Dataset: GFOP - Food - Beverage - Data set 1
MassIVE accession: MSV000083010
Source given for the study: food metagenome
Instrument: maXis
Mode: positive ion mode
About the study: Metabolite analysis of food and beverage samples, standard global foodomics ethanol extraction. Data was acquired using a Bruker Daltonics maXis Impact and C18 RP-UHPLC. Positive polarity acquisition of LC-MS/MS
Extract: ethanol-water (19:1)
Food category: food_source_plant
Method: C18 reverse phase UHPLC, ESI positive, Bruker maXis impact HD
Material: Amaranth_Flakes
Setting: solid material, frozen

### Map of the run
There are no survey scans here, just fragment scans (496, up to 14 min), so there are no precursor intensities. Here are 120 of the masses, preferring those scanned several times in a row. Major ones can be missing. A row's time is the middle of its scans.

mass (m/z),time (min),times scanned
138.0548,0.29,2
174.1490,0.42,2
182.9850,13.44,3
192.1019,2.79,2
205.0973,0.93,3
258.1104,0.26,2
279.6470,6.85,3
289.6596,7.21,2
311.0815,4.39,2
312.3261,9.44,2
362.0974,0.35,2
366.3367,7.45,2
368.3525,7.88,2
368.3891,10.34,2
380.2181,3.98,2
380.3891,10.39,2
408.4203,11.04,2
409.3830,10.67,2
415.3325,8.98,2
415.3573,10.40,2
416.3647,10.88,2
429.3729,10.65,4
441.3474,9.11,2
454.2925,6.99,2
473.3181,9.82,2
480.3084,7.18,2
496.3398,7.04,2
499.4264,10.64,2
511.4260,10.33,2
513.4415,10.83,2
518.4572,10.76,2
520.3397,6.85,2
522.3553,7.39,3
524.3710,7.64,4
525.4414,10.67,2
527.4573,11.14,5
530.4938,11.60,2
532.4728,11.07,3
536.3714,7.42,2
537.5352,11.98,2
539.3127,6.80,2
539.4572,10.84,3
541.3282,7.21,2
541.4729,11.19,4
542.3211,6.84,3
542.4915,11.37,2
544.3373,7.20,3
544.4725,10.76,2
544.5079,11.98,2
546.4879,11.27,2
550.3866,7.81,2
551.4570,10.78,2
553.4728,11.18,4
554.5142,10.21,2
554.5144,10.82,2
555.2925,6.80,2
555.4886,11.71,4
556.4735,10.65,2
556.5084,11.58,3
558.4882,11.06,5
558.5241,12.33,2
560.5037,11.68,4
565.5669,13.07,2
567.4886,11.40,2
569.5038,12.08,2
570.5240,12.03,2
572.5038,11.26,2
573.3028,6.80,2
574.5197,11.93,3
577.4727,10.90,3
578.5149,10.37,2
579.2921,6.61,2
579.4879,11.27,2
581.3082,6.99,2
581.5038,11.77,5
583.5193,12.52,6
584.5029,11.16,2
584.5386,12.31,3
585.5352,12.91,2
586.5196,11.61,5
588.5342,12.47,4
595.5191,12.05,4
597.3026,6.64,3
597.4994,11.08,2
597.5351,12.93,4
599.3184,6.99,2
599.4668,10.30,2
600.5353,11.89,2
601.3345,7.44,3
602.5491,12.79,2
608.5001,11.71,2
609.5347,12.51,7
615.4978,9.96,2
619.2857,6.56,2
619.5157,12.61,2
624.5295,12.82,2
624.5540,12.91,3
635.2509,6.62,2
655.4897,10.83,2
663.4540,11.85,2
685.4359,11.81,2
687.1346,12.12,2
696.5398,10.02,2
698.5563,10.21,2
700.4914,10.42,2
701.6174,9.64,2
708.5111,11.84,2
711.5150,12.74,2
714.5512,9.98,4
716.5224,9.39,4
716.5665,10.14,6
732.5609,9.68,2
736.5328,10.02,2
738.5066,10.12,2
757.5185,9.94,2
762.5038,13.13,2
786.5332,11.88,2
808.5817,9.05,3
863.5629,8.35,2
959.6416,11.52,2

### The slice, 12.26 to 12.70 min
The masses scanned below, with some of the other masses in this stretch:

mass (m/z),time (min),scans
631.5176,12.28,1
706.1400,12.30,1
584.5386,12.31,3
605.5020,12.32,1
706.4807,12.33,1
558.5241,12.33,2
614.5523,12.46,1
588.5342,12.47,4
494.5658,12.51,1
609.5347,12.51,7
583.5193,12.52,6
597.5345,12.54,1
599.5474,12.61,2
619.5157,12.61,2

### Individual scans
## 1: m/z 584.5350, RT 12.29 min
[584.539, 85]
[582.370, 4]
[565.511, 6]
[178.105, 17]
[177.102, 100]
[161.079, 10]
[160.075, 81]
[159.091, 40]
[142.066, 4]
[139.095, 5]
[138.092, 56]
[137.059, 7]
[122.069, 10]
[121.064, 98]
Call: Small ions: 159.091 C10H11N2+, 138.092 C8H12NO+. No confident formula. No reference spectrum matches.

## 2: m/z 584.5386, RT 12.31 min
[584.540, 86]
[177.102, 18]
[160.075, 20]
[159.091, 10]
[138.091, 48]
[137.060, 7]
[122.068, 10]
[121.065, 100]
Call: Tentative composition C39H70NO2+. A better scan would help confirm this.
Peak assignments:
- 121.065: C8H9O+
- 137.060: C8H9O2+
- 138.091: C8H12NO+
- 160.075: C10H10NO+
- 584.540: C39H70NO2+ precursor

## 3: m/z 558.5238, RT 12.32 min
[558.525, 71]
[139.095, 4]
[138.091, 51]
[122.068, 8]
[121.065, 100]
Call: Ion formula C37H68NO2+; adduct and structure open. Likely class: Phenols.
Peak assignments:
- 121.065: C8H9O+
- 138.091: C8H12NO+
- 558.525: C37H68NO2+ precursor

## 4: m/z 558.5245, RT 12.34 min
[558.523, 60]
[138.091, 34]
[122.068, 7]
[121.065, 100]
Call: Ion formula C37H68NO2+; adduct and structure open. Likely class: Phenols.
Peak assignments:
- 121.065: C8H9O+
- 138.091: C8H12NO+
- 558.523: C37H68NO2+ precursor

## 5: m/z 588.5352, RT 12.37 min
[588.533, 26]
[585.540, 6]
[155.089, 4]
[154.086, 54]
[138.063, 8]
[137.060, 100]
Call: C38H69NO3, [M+H]+, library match (level 2). SMILES CCCCCCCCCCCCCCCCCCCCCCCCCCCCCC(=O)NCCc1ccc(O)c(O)c1 Chain, branch and double-bond positions are not determined.
Peak assignments:
- 137.060: C8H9O2+
- 154.086: C8H12NO2+
- 588.533: C38H70NO3+ precursor

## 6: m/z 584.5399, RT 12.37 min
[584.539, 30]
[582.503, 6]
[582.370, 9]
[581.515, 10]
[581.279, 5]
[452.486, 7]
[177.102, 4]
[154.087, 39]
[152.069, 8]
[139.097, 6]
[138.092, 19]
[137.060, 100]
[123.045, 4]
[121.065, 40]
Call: Tentative composition C39H70NO2+.
Peak assignments:
- 121.065: C8H9O+
- 123.045: C7H7O2+
- 137.060: C8H9O2+
- 138.092: C8H12NO+
- 154.087: C8H12NO2+
- 584.539: C39H70NO2+ precursor

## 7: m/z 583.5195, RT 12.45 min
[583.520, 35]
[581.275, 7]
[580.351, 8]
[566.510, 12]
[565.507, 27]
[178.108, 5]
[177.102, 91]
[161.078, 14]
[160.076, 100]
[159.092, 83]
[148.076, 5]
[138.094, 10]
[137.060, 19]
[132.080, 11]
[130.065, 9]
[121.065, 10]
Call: Level 2: C38H66N2O2 | [M+H]+ | CCCCCCCCCCCCCCCCCCCCCCCCCCCC(=O)NCCc1c[nH]c2ccc(O)cc12 Chain, branch and double-bond positions are not determined.
Peak assignments:
- 130.065: C9H8N+
- 132.080: C9H10N+
- 148.076: C9H10NO+
- 159.092: C10H11N2+
- 160.076: C10H10NO+
- 177.102: C10H13N2O+
- 565.507: C38H65N2O+ loss of H2O
- 583.520: C38H67N2O2+ precursor

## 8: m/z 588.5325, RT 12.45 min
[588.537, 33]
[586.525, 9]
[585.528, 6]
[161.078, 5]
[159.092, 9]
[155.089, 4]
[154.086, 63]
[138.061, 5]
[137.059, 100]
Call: Level 2: C38H69NO3 | [M+H]+ | Oc1ccc(CCNC(=O)CCCCCCCCCCCCCCCCCCCCCCCCCCCCC)cc1O The spectrum does not place double bonds or branches.
Peak assignments:
- 137.059: C8H9O2+
- 154.086: C8H12NO2+
- 588.537: C38H70NO3+ precursor

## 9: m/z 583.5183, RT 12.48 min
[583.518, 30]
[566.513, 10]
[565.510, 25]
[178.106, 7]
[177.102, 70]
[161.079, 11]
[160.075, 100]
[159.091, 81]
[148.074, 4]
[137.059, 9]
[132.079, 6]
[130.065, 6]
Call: Level 2: C38H66N2O2 | [M+H]+ | CCCCCCCCCCCCCCCCCCCCCCCCCCCC(=O)NCCc1c[nH]c2ccc(O)cc12 Chain, branch and double-bond positions are not determined.
Peak assignments:
- 130.065: C9H8N+
- 159.091: C10H11N2+
- 160.075: C10H10NO+
- 177.102: C10H13N2O+
- 565.510: C38H65N2O+ loss of H2O
- 583.518: C38H67N2O2+ precursor

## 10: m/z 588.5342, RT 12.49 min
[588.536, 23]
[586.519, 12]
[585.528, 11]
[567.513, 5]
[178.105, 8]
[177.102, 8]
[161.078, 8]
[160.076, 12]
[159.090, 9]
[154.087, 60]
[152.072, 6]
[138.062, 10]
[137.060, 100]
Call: Small ions: 154.087 C8H12NO2+. Ranked ion formulas (unconfirmed): C38H70NO3+, score 0.45. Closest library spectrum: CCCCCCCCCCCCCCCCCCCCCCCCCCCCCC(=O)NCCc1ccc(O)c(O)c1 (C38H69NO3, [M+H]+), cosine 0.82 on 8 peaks; too weak to name it.

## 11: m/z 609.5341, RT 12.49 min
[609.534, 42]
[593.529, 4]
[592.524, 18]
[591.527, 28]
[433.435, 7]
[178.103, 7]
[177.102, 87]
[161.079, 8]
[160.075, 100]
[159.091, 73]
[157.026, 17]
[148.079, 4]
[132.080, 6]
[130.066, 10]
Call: Likely formula C40H68N2O2 ([M+H]+, ion C40H69N2O2+). Likely class: Indoles and derivatives.
Peak assignments:
- 132.080: C9H10N+
- 159.091: C10H11N2+
- 160.075: C10H10NO+
- 177.102: C10H13N2O+
- 591.527: C40H67N2O+ loss of H2O
- 609.534: C40H69N2O2+ precursor

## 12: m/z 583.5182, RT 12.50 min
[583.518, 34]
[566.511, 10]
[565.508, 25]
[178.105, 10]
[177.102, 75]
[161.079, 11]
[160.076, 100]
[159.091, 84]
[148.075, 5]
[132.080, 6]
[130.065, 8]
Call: C38H66N2O2, [M+H]+, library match (level 2). SMILES CCCCCCCCCCCCCCCCCCCCCCCCCCCC(=O)NCCc1c[nH]c2ccc(O)cc12 The spectrum does not place double bonds or branches.
Peak assignments:
- 130.065: C9H8N+
- 132.080: C9H10N+
- 148.075: C9H10NO+
- 159.091: C10H11N2+
- 160.076: C10H10NO+
- 177.102: C10H13N2O+
- 565.508: C38H65N2O+ loss of H2O
- 583.518: C38H67N2O2+ precursor

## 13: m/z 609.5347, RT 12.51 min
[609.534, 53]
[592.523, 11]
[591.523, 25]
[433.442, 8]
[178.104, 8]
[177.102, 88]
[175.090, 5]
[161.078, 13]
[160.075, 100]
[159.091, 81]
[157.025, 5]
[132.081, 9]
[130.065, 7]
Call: Level 3: related to FA 26:1 amide of serotonin, with +C4H8 (+56.0626 Da). Likely C40H68N2O2, observed as [M+H]+. Probably C4H8 more (longer chain); the site is not known.
Peak assignments:
- 130.065: C9H8N+
- 132.081: C9H10N+
- 159.091: C10H11N2+
- 160.075: C10H10NO+
- 177.102: C10H13N2O+
- 433.442: C30H57O+
- 591.523: C40H67N2O+ loss of H2O
- 609.534: C40H69N2O2+ precursor

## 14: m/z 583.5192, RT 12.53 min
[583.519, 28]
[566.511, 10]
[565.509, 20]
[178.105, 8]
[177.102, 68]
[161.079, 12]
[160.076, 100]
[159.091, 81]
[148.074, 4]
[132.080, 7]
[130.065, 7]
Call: [M+H]+ of C38H66N2O2; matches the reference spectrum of CCCCCCCCCCCCCCCCCCCCCCCCCCCC(=O)NCCc1c[nH]c2ccc(O)cc12. Branching and double-bond position are not determined by this spectrum.
Peak assignments:
- 130.065: C9H8N+
- 132.080: C9H10N+
- 159.091: C10H11N2+
- 160.076: C10H10NO+
- 177.102: C10H13N2O+
- 565.509: C38H65N2O+ loss of H2O
- 583.519: C38H67N2O2+ precursor

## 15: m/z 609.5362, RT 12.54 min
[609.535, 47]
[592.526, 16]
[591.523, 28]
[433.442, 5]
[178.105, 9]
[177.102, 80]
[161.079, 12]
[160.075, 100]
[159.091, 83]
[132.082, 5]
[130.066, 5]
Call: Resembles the [M+H]+ spectrum of FA 26:1 amide of serotonin (m/z 553.4728); the precursor differs by +C4H8. Ion C40H69N2O2+, neutral C40H68N2O2. Probably C4H8 more (longer chain); the site is not known.
Peak assignments:
- 130.066: C9H8N+
- 132.082: C9H10N+
- 159.091: C10H11N2+
- 160.075: C10H10NO+
- 177.102: C10H13N2O+
- 591.523: C40H67N2O+ loss of H2O
- 609.535: C40H69N2O2+ precursor

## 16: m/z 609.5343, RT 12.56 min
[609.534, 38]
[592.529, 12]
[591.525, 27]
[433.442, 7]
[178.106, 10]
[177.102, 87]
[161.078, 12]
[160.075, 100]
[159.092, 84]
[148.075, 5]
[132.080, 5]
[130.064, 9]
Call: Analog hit: FA 26:1 amide of serotonin | [M+H]+ | delta +56.0626 | +C4H8. Ion C40H69N2O2+, neutral C40H68N2O2. Suggests C4H8 more (longer chain).
Peak assignments:
- 132.080: C9H10N+
- 148.075: C9H10NO+
- 159.092: C10H11N2+
- 160.075: C10H10NO+
- 177.102: C10H13N2O+
- 433.442: C30H57O+
- 591.525: C40H67N2O+ loss of H2O
- 609.534: C40H69N2O2+ precursor

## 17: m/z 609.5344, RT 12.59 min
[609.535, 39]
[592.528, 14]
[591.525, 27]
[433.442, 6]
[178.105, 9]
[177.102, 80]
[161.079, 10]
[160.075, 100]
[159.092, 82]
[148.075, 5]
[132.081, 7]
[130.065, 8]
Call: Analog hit: FA 26:1 amide of serotonin | [M+H]+ | delta +56.0626 | +C4H8. Ion C40H69N2O2+, neutral C40H68N2O2. Probably C4H8 more (longer chain); the site is not known.
Peak assignments:
- 130.065: C9H8N+
- 132.081: C9H10N+
- 148.075: C9H10NO+
- 159.092: C10H11N2+
- 160.075: C10H10NO+
- 177.102: C10H13N2O+
- 433.442: C30H57O+
- 591.525: C40H67N2O+ loss of H2O
- 609.535: C40H69N2O2+ precursor

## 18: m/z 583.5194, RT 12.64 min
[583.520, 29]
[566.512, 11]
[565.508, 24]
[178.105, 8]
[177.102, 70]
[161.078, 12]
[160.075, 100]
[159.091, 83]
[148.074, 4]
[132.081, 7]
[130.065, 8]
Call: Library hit: c1cc(O)cc2c(CCNC(=O)CCCCCCCCCCCCCCCCCCCCCCCCCCC)c[nH]c12; C38H66N2O2; [M+H]+. Branching and double-bond position are not determined by this spectrum.
Peak assignments:
- 130.065: C9H8N+
- 132.081: C9H10N+
- 159.091: C10H11N2+
- 160.075: C10H10NO+
- 177.102: C10H13N2O+
- 565.508: C38H65N2O+ loss of H2O
- 583.520: C38H67N2O2+ precursor

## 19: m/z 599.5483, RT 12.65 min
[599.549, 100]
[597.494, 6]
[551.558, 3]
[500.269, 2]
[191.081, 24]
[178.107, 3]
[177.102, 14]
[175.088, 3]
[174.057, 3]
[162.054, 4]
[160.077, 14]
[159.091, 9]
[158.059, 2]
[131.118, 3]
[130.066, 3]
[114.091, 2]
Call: Small ions: 159.091 C10H11N2+, 131.118 C6H15N2O+, 114.091 C6H12NO+. No confident formula. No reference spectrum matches.

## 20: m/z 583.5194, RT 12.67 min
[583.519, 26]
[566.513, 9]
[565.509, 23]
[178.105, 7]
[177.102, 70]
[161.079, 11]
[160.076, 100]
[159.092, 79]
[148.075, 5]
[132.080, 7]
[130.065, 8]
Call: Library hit: CCCCCCCCCCCCCCCCCCCCCCCCCCCC(=O)NCCc1c[nH]c2ccc(O)cc12; C38H66N2O2; [M+H]+. Chain, branch and double-bond positions are not determined.
Peak assignments:
- 130.065: C9H8N+
- 132.080: C9H10N+
- 148.075: C9H10NO+
- 159.092: C10H11N2+
- 160.076: C10H10NO+
- 177.102: C10H13N2O+
- 565.509: C38H65N2O+ loss of H2O
- 583.519: C38H67N2O2+ precursor

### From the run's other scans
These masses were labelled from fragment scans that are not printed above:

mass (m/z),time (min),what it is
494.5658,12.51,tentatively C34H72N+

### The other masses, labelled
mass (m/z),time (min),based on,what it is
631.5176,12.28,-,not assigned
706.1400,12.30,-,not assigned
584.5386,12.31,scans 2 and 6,tentatively C39H70NO2+
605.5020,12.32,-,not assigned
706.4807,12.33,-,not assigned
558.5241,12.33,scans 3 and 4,C37H68NO2+
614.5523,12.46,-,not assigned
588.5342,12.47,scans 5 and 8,"putatively CCCCCCCCCCCCCCCCCCCCCCCCCCCCCC(=O)NCCc1ccc(O)c(O)c1 or an isomer, C38H69NO3 [M+H]+"
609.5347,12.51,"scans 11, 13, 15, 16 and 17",probably C40H68N2O2 [M+H]+
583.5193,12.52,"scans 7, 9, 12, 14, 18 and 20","putatively CCCCCCCCCCCCCCCCCCCCCCCCCCCC(=O)NCCc1c[nH]c2ccc(O)cc12 or an isomer, C38H66N2O2 [M+H]+"
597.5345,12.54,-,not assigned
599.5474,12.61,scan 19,not assigned
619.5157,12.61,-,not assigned